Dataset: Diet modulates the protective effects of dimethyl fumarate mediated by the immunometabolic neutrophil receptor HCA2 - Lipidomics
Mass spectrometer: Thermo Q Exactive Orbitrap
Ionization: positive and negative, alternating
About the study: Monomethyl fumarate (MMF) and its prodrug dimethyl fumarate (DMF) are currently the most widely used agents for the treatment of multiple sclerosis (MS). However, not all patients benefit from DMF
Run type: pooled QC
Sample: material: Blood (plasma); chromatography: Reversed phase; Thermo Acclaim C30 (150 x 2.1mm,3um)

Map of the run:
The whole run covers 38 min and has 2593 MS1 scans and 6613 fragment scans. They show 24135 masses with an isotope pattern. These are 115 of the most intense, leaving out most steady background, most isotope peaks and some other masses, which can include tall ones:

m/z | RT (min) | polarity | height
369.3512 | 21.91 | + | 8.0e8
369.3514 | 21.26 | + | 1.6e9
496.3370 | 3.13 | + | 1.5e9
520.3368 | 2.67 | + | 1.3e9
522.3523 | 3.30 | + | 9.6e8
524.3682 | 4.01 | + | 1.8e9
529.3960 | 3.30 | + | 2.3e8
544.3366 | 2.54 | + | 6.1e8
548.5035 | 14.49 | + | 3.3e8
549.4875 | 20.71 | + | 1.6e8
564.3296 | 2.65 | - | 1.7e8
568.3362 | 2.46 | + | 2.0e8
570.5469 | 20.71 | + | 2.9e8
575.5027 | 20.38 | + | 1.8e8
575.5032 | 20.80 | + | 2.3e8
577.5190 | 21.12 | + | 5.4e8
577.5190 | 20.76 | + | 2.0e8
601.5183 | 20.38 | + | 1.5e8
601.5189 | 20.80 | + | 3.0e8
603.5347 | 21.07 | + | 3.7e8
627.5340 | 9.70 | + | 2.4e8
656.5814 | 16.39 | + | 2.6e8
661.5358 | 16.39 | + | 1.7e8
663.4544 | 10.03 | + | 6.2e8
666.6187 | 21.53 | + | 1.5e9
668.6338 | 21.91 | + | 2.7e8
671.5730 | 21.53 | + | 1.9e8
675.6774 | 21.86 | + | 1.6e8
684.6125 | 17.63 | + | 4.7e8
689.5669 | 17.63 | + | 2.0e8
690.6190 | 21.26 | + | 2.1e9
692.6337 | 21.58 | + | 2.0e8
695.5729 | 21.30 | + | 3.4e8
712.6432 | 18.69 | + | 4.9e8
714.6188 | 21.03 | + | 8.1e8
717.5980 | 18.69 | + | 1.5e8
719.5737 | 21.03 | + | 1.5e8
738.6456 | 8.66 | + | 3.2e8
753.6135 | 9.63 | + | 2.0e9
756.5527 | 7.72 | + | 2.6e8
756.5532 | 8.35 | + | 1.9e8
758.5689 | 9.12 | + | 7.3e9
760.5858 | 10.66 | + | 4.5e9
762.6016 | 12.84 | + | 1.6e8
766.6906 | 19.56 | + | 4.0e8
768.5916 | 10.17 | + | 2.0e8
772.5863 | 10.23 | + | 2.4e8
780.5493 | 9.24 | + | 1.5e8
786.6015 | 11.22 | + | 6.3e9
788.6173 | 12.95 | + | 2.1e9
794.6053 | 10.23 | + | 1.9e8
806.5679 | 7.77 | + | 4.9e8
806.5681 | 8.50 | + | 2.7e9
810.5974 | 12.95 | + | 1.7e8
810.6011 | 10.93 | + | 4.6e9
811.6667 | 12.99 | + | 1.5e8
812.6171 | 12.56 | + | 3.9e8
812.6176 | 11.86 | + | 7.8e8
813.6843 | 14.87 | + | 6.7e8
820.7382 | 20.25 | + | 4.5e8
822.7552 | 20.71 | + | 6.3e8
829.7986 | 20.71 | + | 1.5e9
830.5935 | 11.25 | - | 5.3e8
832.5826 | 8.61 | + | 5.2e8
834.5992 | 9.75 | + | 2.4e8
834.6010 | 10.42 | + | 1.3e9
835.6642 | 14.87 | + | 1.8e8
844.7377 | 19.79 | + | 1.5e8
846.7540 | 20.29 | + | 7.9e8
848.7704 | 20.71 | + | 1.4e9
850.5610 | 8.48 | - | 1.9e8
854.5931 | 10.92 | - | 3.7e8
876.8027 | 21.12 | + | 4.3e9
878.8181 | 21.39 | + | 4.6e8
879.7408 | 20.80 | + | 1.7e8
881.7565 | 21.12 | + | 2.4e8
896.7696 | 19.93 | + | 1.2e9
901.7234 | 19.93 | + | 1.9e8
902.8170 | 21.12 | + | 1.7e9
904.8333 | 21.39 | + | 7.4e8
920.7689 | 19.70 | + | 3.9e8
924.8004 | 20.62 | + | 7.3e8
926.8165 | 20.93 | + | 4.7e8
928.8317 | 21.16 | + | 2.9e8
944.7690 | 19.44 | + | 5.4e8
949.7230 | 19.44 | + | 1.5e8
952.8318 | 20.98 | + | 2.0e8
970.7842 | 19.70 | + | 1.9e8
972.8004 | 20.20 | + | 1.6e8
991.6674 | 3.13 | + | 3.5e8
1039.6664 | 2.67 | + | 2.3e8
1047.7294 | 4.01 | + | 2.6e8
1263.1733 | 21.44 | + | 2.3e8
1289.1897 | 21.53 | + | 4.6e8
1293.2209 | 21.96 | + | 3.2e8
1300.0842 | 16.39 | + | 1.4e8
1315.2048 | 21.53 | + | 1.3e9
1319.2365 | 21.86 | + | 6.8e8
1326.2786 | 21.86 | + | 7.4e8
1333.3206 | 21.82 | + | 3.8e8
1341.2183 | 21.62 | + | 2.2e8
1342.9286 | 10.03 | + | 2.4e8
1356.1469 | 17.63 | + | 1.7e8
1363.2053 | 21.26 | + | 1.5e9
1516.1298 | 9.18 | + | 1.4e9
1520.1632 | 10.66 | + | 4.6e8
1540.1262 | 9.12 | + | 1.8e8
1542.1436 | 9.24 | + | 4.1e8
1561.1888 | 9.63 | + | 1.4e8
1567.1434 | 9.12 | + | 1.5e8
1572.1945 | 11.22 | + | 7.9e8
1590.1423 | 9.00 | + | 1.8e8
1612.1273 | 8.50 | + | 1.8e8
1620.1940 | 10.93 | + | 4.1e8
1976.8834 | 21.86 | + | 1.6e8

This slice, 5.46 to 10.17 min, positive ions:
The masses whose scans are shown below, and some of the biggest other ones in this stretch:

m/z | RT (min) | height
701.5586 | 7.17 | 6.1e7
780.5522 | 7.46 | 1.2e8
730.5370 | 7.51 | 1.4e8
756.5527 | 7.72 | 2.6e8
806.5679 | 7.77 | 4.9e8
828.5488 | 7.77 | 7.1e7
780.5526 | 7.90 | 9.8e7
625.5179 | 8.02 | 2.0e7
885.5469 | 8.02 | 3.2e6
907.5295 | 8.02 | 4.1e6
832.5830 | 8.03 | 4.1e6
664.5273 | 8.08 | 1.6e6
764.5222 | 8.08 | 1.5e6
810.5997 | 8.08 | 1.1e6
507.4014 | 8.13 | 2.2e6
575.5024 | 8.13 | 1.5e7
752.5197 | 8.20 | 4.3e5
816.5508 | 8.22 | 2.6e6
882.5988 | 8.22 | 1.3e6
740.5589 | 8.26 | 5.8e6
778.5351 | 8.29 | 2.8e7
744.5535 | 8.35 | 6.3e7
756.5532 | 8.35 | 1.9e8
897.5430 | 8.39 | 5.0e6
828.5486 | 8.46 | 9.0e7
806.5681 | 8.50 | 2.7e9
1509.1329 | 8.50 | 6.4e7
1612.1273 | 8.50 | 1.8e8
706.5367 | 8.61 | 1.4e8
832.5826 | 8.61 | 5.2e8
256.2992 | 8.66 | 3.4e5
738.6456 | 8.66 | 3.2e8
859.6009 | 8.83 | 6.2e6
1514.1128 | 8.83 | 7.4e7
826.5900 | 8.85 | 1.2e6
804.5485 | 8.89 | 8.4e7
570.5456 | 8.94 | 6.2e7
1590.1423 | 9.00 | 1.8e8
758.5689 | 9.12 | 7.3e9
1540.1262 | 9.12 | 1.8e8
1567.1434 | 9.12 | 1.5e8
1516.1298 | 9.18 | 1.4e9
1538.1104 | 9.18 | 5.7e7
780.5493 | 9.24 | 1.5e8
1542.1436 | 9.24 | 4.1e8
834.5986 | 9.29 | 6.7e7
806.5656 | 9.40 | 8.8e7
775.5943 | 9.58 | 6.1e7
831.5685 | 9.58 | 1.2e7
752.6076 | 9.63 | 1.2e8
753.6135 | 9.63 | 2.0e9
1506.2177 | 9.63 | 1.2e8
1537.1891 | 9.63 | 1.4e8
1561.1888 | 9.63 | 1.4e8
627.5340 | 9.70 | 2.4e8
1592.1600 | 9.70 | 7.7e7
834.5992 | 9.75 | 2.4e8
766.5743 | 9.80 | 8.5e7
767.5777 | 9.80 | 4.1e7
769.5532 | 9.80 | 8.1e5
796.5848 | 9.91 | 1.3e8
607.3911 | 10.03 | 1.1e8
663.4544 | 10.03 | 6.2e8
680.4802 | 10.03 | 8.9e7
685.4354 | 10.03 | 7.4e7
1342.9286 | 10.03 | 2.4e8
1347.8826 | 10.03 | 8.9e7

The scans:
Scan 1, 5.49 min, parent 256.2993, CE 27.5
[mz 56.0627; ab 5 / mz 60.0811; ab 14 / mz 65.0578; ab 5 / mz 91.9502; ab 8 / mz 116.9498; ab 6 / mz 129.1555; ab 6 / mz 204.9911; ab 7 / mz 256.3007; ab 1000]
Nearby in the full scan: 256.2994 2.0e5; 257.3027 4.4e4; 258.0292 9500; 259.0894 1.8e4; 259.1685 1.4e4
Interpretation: Best ion formula, uncertain: C17H38N+.

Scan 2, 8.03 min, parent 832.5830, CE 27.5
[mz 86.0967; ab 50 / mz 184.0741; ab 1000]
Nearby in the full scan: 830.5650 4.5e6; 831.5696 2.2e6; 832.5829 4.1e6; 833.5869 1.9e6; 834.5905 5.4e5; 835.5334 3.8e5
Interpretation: Level 3: PC 40:7 | C48H82NO8P | [M+H]+.
Peak assignments: m/z 86.0967 C5H12N+ | m/z 184.0741 C5H15NO4P+

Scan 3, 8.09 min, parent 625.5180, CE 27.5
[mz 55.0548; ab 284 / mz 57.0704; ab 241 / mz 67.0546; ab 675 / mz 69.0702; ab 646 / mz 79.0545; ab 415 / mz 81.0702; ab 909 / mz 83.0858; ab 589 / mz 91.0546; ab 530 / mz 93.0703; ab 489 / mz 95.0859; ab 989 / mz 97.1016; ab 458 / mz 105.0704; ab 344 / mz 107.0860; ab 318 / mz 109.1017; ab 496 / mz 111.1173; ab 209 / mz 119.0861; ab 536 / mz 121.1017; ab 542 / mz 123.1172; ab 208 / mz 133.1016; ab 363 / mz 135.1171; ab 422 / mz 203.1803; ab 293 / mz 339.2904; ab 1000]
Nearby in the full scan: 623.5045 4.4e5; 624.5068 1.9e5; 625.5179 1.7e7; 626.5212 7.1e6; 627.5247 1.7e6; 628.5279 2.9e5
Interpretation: Ion formula C41H69O4+; adduct and structure open. (p = 0.99). Class: Glycerolipids.
Peak assignments: m/z 55.0548 C4H7+ | m/z 57.0704 C4H9+ | m/z 67.0546 C5H7+ | m/z 69.0702 C5H9+ | m/z 79.0545 C6H7+ | m/z 81.0702 C6H9+ | m/z 83.0858 C6H11+ | m/z 91.0546 C7H7+ | m/z 93.0703 C7H9+ | m/z 95.0859 C7H11+ | m/z 97.1016 C7H13+ | m/z 105.0704 C8H9+ | m/z 107.0860 C8H11+ | m/z 109.1017 C8H13+ | m/z 111.1173 C8H15+ | m/z 119.0861 C9H11+ | m/z 121.1017 C9H13+ | m/z 123.1172 C9H15+ | m/z 133.1016 C10H13+ | m/z 135.1171 C10H15+ | m/z 203.1803 C15H23+ | m/z 339.2904 C21H39O3+

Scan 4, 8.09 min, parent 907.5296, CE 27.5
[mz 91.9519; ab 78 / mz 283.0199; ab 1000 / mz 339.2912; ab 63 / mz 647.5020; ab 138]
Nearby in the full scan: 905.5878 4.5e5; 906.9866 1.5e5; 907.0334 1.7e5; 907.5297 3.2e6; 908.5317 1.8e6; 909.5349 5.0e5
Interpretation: Likely formula C47H81O13P ([M+Na]+, ion C47H81NaO13P+). (p = 0.96). Class: Glycerophospholipids.
Peak assignments: m/z 339.2912 C21H39O3+

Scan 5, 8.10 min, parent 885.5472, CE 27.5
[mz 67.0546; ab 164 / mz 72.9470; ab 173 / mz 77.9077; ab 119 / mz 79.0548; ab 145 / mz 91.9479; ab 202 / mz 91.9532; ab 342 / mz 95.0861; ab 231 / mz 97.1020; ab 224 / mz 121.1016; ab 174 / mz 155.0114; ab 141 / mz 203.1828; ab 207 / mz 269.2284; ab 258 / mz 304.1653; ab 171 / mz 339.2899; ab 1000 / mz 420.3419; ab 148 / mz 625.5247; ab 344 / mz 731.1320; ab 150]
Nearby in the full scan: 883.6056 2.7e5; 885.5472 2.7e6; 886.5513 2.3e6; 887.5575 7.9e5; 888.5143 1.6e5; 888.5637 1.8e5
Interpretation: Elutes with scan 4, and together they fit one molecule, C47H81O13P, as [M+Na]+ there and [M+H]+ here. Likely the lipid PI 38:5 (C47H81O13P, [M+H]+). (p = 0.71).
Peak assignments: m/z 67.0546 C5H7+ | m/z 79.0548 C6H7+ | m/z 95.0861 C7H11+ | m/z 97.1020 C7H13+ | m/z 121.1016 C9H13+ | m/z 155.0114 C3H8O5P+ | m/z 269.2284 C20H29+ | m/z 339.2899 C21H39O3+ | m/z 625.5247 C41H69O4+

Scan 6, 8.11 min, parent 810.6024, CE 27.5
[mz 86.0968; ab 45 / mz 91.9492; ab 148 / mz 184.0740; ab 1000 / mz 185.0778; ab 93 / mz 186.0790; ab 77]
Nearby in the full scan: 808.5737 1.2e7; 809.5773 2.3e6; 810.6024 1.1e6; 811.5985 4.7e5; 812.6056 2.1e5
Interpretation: PC 38:4, C46H84NO8P, [M+H]+; phosphatidylcholine by its class-specific fragments.
Peak assignments: m/z 86.0968 C5H12N+ | m/z 184.0740 C5H15NO4P+

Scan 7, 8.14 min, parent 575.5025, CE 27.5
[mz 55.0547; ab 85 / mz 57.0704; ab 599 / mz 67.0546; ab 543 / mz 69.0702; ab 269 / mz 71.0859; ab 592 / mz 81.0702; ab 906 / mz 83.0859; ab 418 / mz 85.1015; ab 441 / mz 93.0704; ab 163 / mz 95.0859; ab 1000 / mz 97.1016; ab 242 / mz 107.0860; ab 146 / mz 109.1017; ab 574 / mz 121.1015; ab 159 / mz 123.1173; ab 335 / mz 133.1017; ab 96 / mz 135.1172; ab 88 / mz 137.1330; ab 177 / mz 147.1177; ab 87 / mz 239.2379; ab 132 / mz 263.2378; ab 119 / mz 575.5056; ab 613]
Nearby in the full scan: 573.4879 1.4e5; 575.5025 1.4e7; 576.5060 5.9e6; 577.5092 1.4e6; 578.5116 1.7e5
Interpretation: Likely formula C37H68O5 ([M+H-H2O]+, ion C37H67O4+). (p = 0.95). Class: Glycerolipids.
Peak assignments: m/z 55.0547 C4H7+ | m/z 57.0704 C4H9+ | m/z 67.0546 C5H7+ | m/z 69.0702 C5H9+ | m/z 71.0859 C5H11+ | m/z 81.0702 C6H9+ | m/z 83.0859 C6H11+ | m/z 85.1015 C6H13+ | m/z 93.0704 C7H9+ | m/z 95.0859 C7H11+ | m/z 97.1016 C7H13+ | m/z 107.0860 C8H11+ | m/z 109.1017 C8H13+ | m/z 121.1015 C9H13+ | m/z 123.1173 C9H15+ | m/z 133.1017 C10H13+ | m/z 135.1172 C10H15+ | m/z 137.1330 C10H17+ | m/z 147.1177 C11H15+ | m/z 239.2379 C16H31O+ | m/z 263.2378 C18H31O+ | m/z 575.5056 C37H67O4+ (precursor)

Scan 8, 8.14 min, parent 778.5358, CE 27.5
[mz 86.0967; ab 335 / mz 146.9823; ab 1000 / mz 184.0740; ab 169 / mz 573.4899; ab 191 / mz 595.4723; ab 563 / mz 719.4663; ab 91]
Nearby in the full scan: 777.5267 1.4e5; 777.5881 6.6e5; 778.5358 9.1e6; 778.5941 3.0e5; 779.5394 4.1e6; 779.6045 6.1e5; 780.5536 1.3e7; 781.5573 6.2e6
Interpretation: Ion formula C42H78NNaO8P+; adduct and structure open. (p = 0.94). Class: Glycerophospholipids.
Peak assignments: m/z 86.0967 C5H12N+ | m/z 146.9823 C2H5NaO4P+ | m/z 719.4663 C39H69NaO8P+ loss of C3H9N

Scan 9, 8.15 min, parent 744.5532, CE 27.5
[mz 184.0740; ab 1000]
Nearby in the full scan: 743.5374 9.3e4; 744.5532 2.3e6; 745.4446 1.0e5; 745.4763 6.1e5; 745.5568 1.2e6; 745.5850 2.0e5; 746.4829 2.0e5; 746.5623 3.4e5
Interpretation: Ion formula C41H79NO8P+; adduct and structure open. (p = 1.00). Class: Glycerophospholipids.
Peak assignments: m/z 184.0740 C5H15NO4P+

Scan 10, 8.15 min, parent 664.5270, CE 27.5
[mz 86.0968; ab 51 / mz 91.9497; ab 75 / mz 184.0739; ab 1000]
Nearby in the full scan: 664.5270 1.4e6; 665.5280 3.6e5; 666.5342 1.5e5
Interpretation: ether phosphatidylcholine; PC O-28:0; C36H74NO7P; [M+H]+. Only the total of carbons and double bonds is known.
Peak assignments: m/z 86.0968 C5H12N+ | m/z 184.0739 C5H15NO4P+

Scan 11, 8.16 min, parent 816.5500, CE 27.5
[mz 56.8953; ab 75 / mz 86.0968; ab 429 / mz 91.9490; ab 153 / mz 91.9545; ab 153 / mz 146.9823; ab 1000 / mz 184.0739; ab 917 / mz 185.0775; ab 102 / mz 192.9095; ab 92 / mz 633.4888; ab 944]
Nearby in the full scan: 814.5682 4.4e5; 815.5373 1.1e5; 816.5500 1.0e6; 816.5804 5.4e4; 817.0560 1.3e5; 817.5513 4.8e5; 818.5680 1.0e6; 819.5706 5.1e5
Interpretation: Ion formula C45H80NNaO8P+; adduct and structure open. (p = 0.97). Class: Glycerophospholipids. Another ion of the same compound would help confirm this.
Peak assignments: m/z 86.0968 C5H12N+ | m/z 146.9823 C2H5NaO4P+

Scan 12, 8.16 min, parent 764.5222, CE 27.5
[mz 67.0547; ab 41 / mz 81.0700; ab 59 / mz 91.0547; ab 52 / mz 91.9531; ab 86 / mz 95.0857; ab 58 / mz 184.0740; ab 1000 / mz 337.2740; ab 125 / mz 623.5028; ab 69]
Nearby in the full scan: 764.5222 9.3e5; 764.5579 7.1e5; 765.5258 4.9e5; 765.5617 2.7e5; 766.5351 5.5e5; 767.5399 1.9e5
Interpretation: Ion formula C43H75NO8P+; adduct and structure open. (p = 0.99). Class: Glycerophospholipids.
Peak assignments: m/z 67.0547 C5H7+ | m/z 81.0700 C6H9+ | m/z 91.0547 C7H7+ | m/z 95.0857 C7H11+ | m/z 184.0740 C5H15NO4P+ | m/z 337.2740 C21H37O3+

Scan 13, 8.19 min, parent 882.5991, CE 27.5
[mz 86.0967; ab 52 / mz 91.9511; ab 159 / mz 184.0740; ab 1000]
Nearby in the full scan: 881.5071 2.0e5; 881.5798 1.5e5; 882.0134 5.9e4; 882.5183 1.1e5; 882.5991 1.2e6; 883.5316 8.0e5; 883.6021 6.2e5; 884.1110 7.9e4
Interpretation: [M+H]+ of PC 44:10, C52H84NO8P (rule-based lipid annotation).
Peak assignments: m/z 86.0967 C5H12N+ | m/z 184.0740 C5H15NO4P+

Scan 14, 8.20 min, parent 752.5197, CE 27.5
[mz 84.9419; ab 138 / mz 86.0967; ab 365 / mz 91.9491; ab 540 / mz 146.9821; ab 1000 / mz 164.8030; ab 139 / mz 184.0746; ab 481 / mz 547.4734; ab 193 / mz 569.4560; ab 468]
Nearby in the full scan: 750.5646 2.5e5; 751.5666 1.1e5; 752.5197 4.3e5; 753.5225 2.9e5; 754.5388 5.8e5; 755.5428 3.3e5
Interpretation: Likely formula C40H76NO8P ([M+Na]+, ion C40H76NNaO8P+). (p = 0.93). Class: Glycerophospholipids.
Peak assignments: m/z 86.0967 C5H12N+ | m/z 146.9821 C2H5NaO4P+

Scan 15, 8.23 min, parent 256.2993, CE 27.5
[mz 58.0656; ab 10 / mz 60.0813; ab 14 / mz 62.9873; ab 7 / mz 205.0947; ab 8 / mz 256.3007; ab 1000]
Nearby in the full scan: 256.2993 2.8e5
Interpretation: Ion formula C17H38N+; adduct and structure open. (p = 1.00). Class: Organonitrogen compounds.
Peak assignments: m/z 58.0656 C3H8N+ | m/z 60.0813 C3H10N+ | m/z 256.3007 C17H38N+ (precursor)

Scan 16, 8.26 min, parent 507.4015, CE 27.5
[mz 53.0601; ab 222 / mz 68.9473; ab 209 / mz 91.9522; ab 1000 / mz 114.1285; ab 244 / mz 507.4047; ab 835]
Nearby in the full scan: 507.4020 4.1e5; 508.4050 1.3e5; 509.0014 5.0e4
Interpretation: Ion formula C29H56NaO5+; adduct and structure open. This scan alone may not settle the call. Much of the strong signal is not assigned to this ion.

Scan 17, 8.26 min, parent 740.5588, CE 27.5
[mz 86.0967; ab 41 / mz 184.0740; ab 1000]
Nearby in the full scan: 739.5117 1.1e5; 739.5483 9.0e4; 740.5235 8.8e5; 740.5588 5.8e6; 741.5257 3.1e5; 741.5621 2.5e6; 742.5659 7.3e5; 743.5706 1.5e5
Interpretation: ether phosphatidylcholine; PC O-34:4; C42H78NO7P; [M+H]+.
Peak assignments: m/z 86.0967 C5H12N+ | m/z 184.0740 C5H15NO4P+

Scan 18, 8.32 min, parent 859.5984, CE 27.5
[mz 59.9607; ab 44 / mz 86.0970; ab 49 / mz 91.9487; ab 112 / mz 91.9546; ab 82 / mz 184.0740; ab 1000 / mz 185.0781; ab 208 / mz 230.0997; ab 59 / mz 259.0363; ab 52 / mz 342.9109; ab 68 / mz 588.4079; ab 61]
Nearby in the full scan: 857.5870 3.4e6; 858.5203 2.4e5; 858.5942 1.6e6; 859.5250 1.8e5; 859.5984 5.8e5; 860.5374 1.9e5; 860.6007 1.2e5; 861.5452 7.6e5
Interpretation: Likely the lipid PC 42:8 (C50H84NO8P, [M+H]+). What was isolated is the M+1 isotope of that ion. (p = 0.82)

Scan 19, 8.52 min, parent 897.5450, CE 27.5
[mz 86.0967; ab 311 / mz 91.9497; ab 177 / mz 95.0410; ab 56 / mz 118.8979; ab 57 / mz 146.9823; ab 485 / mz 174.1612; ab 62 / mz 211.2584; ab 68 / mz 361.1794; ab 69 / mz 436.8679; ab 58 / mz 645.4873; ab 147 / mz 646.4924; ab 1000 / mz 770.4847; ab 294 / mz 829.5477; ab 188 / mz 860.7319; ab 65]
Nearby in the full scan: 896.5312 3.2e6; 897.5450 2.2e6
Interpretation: Small ions: 174.1612 C8H20N3O+, 86.0967 C5H12N+. No confident formula. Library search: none.

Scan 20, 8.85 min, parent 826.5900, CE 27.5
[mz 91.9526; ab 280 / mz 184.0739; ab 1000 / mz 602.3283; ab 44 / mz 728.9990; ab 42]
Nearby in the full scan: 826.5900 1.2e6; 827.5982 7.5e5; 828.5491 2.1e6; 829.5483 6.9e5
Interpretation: Best ion formula, uncertain: C46H85NO9P+. (p = 0.61).
Peak assignments: m/z 184.0739 C5H15NO4P+

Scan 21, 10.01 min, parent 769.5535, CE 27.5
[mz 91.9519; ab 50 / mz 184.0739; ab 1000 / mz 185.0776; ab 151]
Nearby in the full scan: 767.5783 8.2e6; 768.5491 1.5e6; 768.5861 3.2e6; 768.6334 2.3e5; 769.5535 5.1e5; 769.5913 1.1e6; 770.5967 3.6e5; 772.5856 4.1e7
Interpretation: Likely formula C42H74NO8P ([M+NH4]+, ion C42H78N2O8P+). (p = 0.71) Class: Glycerophospholipids. The spectrum may be mixed.
Peak assignments: m/z 184.0739 C5H15NO4P+

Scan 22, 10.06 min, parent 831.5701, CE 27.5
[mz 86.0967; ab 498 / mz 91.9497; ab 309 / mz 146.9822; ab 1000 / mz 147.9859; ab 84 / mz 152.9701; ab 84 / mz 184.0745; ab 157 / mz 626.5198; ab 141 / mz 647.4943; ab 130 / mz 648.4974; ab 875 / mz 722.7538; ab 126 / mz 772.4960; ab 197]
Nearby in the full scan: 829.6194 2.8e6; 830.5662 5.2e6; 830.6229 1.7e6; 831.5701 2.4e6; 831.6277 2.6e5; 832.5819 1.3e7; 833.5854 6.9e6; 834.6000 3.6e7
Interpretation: Likely the lipid PC 38:5 (C46H82NO8P, [M+Na]+). What was isolated is the M+1 isotope of that ion. (p = 0.83)

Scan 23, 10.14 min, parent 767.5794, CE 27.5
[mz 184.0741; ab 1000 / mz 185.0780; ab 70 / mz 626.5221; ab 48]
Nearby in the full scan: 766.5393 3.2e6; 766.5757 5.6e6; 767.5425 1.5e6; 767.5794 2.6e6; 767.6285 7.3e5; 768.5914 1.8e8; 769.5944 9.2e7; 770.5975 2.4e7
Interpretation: Ion formula C44H81NO7P+; adduct and structure open. (p = 0.98) Class: Glycerophospholipids. What was isolated is the M+1 isotope of that ion.

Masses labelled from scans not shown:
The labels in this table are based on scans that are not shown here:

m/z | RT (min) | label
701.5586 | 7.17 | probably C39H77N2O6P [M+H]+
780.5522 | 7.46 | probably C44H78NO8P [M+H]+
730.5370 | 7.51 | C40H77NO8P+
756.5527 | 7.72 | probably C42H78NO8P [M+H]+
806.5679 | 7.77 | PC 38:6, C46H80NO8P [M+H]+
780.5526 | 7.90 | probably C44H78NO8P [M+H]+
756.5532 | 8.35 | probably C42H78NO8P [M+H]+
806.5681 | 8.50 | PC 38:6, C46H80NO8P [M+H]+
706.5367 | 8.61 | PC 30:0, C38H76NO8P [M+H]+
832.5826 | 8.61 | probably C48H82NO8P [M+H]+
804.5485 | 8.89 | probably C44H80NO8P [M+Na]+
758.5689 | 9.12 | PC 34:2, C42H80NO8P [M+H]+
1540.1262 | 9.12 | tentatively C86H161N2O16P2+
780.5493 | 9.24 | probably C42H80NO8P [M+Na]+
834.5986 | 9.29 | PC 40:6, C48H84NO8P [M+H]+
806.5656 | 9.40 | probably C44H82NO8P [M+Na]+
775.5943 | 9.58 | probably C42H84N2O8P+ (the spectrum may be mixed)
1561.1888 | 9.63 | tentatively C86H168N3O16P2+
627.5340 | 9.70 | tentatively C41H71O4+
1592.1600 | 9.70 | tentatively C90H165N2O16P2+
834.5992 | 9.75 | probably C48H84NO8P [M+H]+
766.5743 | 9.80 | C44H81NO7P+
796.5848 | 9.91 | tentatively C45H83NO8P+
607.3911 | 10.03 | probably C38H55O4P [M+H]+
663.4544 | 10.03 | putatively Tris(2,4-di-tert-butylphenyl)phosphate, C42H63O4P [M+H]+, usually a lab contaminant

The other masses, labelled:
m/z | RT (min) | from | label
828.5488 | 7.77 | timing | probably [M+Na]+ of the molecule that gives 806.5679 (PC 38:6)
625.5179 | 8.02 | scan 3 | C41H69O4+
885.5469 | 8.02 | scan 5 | likely PI 38:5, C47H81O13P [M+H]+
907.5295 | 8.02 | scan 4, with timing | probably [M+Na]+ of the molecule that gives 885.5469 (likely PI 38:5)
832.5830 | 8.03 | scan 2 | PC 40:7, C48H82NO8P [M+H]+
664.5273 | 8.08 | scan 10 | PC O-28:0, C36H74NO7P [M+H]+
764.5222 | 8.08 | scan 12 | C43H75NO8P+
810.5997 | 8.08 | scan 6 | PC 38:4, C46H84NO8P [M+H]+
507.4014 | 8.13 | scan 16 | probably C29H56NaO5+ (the spectrum may be mixed)
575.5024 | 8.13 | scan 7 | probably C37H68O5 [M+H-H2O]+
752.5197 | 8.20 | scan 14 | probably C40H76NO8P [M+Na]+
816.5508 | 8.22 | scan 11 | probably C45H80NNaO8P+
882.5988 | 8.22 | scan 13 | PC 44:10, C52H84NO8P [M+H]+
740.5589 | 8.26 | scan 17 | PC O-34:4, C42H78NO7P [M+H]+
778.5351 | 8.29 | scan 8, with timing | probably [M+Na]+ of the molecule that gives 756.5532 (C42H78NO8P)
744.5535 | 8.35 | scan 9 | C41H79NO8P+
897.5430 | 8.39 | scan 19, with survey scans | probably an isotope peak of 896.5350
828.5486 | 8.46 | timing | probably [M+Na]+ of the molecule that gives 806.5681 (PC 38:6)
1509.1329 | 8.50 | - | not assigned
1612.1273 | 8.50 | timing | probably [2M+H]+ of the molecule that gives 806.5681 (PC 38:6)
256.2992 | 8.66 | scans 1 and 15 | tentatively C17H38N+
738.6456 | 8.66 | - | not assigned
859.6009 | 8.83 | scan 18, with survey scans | probably an isotope peak of 858.5979
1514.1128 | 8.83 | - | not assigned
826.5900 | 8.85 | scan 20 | tentatively C46H85NO9P+
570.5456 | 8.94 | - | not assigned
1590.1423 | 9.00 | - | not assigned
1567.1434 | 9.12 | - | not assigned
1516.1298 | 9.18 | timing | probably [2M+H]+ of the molecule that gives 758.5689 (PC 34:2)
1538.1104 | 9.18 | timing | probably [2M+Na]+ of the molecule that gives 758.5689 (PC 34:2)
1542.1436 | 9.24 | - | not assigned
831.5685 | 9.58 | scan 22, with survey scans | probably an isotope peak of 830.5654
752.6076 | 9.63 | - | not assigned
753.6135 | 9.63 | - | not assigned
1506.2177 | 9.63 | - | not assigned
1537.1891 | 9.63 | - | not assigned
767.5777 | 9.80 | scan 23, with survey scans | probably an isotope peak of 766.5743
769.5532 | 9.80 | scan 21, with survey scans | probably an isotope peak of 768.5500, and not the ion that its scan alone suggests
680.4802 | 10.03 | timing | probably [M+NH4]+ of the molecule that gives 663.4544 (putatively Tris(2,4-di-tert-butylphenyl)phosphate), usually a lab contaminant
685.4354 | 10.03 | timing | probably [M+Na]+ of the molecule that gives 663.4544 (putatively Tris(2,4-di-tert-butylphenyl)phosphate), usually a lab contaminant
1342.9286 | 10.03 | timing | probably [2M+NH4]+ of the molecule that gives 663.4544 (putatively Tris(2,4-di-tert-butylphenyl)phosphate), usually a lab contaminant
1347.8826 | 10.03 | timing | probably [2M+Na]+ of the molecule that gives 663.4544 (putatively Tris(2,4-di-tert-butylphenyl)phosphate), usually a lab contaminant

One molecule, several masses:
- At 7.77 min, 2 masses probably come from one molecule, PC 38:6 (C46H80NO8P): 806.5679 [M+H]+ and 828.5488 [M+Na]+.
- At 8.02 min, 2 masses probably come from one molecule, likely PI 38:5 (C47H81O13P): 885.5469 [M+H]+ and 907.5295 [M+Na]+.
- At 8.35 min, 2 masses probably come from one molecule, C42H78NO8P: 756.5532 [M+H]+ and 778.5351 [M+Na]+.
- At 8.50 min, 3 masses probably come from one molecule, PC 38:6 (C46H80NO8P): 806.5681 [M+H]+, 828.5486 [M+Na]+ and 1612.1273 [2M+H]+.
- At 9.12 min, 3 masses probably come from one molecule, PC 34:2 (C42H80NO8P): 758.5689 [M+H]+, 1516.1298 [2M+H]+ and 1538.1104 [2M+Na]+.
- At 10.03 min, 5 masses probably come from one molecule, putatively Tris(2,4-di-tert-butylphenyl)phosphate (C42H63O4P), usually a lab contaminant: 663.4544 [M+H]+, 685.4354 [M+Na]+, 680.4802 [M+NH4]+, 1347.8826 [2M+Na]+ and 1342.9286 [2M+NH4]+.